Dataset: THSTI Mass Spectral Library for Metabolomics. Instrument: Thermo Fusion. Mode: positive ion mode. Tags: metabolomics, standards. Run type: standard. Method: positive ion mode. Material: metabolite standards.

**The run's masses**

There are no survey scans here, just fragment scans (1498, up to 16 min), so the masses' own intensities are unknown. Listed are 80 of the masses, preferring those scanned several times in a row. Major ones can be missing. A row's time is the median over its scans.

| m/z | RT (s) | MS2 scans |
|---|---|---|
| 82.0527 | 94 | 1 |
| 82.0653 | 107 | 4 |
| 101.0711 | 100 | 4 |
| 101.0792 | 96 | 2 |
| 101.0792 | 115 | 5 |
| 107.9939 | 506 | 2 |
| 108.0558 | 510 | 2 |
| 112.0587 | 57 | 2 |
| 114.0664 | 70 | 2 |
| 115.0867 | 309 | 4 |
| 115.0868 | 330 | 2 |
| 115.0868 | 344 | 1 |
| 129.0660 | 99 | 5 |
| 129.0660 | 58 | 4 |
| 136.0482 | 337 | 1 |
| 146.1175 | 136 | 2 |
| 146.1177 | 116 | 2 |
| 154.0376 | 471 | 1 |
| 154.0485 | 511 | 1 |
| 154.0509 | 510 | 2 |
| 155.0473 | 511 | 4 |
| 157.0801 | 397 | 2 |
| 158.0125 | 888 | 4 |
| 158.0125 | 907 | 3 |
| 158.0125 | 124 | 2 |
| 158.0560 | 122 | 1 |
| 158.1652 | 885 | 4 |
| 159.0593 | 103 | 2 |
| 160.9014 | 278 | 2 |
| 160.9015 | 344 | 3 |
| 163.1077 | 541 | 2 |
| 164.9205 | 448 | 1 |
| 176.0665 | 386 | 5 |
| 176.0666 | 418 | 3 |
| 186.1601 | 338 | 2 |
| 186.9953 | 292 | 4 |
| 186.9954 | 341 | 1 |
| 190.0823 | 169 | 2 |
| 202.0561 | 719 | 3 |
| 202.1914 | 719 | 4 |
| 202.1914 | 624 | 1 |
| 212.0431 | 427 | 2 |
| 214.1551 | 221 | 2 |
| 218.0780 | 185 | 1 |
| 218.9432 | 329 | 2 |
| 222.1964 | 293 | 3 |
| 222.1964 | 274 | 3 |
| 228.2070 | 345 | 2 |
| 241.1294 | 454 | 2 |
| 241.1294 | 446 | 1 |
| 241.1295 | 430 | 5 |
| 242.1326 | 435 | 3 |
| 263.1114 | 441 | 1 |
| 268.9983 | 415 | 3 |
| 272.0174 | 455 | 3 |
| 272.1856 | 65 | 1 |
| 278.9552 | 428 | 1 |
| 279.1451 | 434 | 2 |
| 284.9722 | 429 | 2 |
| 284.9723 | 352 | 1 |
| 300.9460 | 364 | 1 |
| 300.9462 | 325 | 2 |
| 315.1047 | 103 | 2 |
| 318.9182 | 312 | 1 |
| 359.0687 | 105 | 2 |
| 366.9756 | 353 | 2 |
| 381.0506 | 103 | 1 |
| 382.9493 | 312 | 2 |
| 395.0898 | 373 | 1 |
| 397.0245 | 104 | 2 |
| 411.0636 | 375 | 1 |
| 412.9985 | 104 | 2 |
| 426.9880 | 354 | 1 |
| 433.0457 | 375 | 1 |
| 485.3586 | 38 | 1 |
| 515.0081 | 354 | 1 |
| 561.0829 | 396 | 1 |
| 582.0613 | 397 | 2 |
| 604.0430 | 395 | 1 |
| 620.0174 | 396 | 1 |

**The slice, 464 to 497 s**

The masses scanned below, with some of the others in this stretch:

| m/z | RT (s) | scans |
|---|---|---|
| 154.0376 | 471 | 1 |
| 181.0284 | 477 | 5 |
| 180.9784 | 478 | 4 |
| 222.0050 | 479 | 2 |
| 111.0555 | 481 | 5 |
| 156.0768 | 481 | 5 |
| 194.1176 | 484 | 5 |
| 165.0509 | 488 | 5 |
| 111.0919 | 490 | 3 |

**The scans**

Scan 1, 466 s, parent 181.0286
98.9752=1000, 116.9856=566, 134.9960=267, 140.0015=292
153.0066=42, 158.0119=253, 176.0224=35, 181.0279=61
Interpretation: Reads as calcium adduct ion (CaC6H9N2O2+). Estimated probability 0.89.

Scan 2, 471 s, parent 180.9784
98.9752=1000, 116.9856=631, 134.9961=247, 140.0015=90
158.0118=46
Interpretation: Reads as inorganic or metal-containing ion. Estimated probability 0.80.

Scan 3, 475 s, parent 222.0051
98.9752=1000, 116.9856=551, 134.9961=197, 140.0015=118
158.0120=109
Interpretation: Reads as calcium adduct ion (CaC6H9NO4Na+). Estimated probability 0.94.

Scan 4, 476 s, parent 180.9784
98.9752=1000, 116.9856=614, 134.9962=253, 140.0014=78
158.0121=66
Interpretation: Reads as inorganic or metal-containing ion. Estimated probability 0.80.

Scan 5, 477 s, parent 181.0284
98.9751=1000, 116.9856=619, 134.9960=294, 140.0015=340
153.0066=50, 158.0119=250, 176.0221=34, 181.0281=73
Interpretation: Reads as calcium adduct ion (CaC6H9N2O2+). Estimated probability 0.89.

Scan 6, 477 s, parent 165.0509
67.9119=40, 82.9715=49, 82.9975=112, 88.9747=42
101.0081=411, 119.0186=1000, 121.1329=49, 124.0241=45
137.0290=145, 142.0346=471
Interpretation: Reads as magnesium adduct ion (MgC6H9N2O2+). Estimated probability 0.65.

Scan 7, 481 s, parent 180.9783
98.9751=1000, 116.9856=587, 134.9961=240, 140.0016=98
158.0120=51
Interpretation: Reads as inorganic or metal-containing ion. Estimated probability 0.80.

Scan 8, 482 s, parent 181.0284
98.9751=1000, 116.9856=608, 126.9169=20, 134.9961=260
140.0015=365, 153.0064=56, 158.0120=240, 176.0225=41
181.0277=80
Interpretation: Reads as calcium adduct ion (CaC6H9N2O2+). Estimated probability 0.89.

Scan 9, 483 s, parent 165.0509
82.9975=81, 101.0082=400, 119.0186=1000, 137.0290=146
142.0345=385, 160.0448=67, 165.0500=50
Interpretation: Reads as magnesium adduct ion (MgC6H9N2O2+). Estimated probability 0.76.

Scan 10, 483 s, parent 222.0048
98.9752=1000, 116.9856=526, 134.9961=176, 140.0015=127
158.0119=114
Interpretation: Reads as calcium adduct ion (CaC6H9NO4Na+). Estimated probability 0.94.

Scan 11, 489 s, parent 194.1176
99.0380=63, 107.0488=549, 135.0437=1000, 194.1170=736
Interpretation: Ion formula C11H16NO2+; adduct and structure open. Estimated probability 0.99.
Fragment ions:
  m/z 107.0488 C7H7O+ (C4H9NO lost)
  m/z 135.0437 C8H7O2+ (C3H9N lost)
  m/z 194.1170 C11H16NO2+ (precursor)

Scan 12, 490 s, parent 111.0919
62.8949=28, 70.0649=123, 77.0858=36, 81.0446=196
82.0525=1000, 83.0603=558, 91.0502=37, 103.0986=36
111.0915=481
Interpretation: Ion formula C6H11N2+; adduct and structure open. Estimated probability 1.00.
Fragment ions:
  m/z 70.0649 C4H8N+ (C2H3N lost)
  m/z 81.0446 C4H5N2+ (C2H6 lost)
  m/z 83.0603 C4H7N2+ (C2H4 lost)
  m/z 111.0915 C6H11N2+ (precursor)

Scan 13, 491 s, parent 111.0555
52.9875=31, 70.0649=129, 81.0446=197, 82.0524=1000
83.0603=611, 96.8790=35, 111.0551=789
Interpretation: Likely formula C5H6N2O ([M+H]+, ion C5H7N2O+). Estimated probability 0.99.
Possible structures for C5H6N2O [M+H]+ (probability):
  Imidazole-4-acetaldehyde, O=CCc1c[nH]cn1 (0.49)
  none of these (0.51)
Fragment ions:
  m/z 81.0446 C4H5N2+ (CH2O lost)
  m/z 83.0603 C4H7N2+ (CO lost)
  m/z 111.0551 C5H7N2O+ (precursor)

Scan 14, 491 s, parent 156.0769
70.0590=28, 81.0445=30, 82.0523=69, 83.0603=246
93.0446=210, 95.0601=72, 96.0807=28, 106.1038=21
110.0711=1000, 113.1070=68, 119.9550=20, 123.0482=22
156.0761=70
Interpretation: Level 2: histidine | C6H9N3O2 | [M+H]+ | NC(Cc1cnc[nH]1)C(=O)O.
Fragment ions:
  m/z 83.0603 C4H7N2+ (C2H3NO2 lost)
  m/z 93.0446 C5H5N2+ (CH5NO2 lost)
  m/z 95.0601 C5H7N2+ (CH3NO2 lost)
  m/z 110.0711 C5H8N3+ histidine immonium
  m/z 156.0761 C6H10N3O2+ (precursor)

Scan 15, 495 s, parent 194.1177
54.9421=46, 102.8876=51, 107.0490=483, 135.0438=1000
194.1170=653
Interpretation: Ion formula C11H16NO2+; adduct and structure open. Estimated probability 0.99.
Fragment ions:
  m/z 107.0490 C7H7O+ (C4H9NO lost)
  m/z 135.0438 C8H7O2+ (C3H9N lost)
  m/z 194.1170 C11H16NO2+ (precursor)

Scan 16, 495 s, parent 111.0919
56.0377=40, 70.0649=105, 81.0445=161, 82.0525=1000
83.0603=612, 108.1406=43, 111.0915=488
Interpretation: Ion formula C6H11N2+; adduct and structure open. Estimated probability 1.00.
Fragment ions:
  m/z 70.0649 C4H8N+ (C2H3N lost)
  m/z 81.0445 C4H5N2+ (C2H6 lost)
  m/z 83.0603 C4H7N2+ (C2H4 lost)
  m/z 111.0915 C6H11N2+ (precursor)

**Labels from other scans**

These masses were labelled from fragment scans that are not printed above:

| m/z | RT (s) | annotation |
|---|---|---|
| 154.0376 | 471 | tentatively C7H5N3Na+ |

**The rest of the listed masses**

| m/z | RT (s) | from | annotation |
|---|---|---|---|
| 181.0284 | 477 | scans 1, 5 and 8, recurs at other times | probably a calcium adduct ion (perhaps background, or a peak's tail) |
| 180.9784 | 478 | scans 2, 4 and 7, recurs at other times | probably an inorganic or metal-containing ion (perhaps background, or a peak's tail) |
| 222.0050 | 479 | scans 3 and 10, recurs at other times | probably a calcium adduct ion (perhaps background, or a peak's tail) |
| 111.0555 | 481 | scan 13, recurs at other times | probably C5H6N2O [M+H]+ (perhaps background, or a peak's tail) |
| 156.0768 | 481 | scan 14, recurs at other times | putatively histidine, C6H9N3O2 [M+H]+ (perhaps background, or a peak's tail) |
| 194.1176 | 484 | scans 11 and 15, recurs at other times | C11H16NO2+ (perhaps background, or a peak's tail) |
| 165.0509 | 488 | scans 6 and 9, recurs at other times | probably a magnesium adduct ion (perhaps background, or a peak's tail) |
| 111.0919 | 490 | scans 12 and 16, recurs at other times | C6H11N2+ (perhaps background, or a peak's tail) |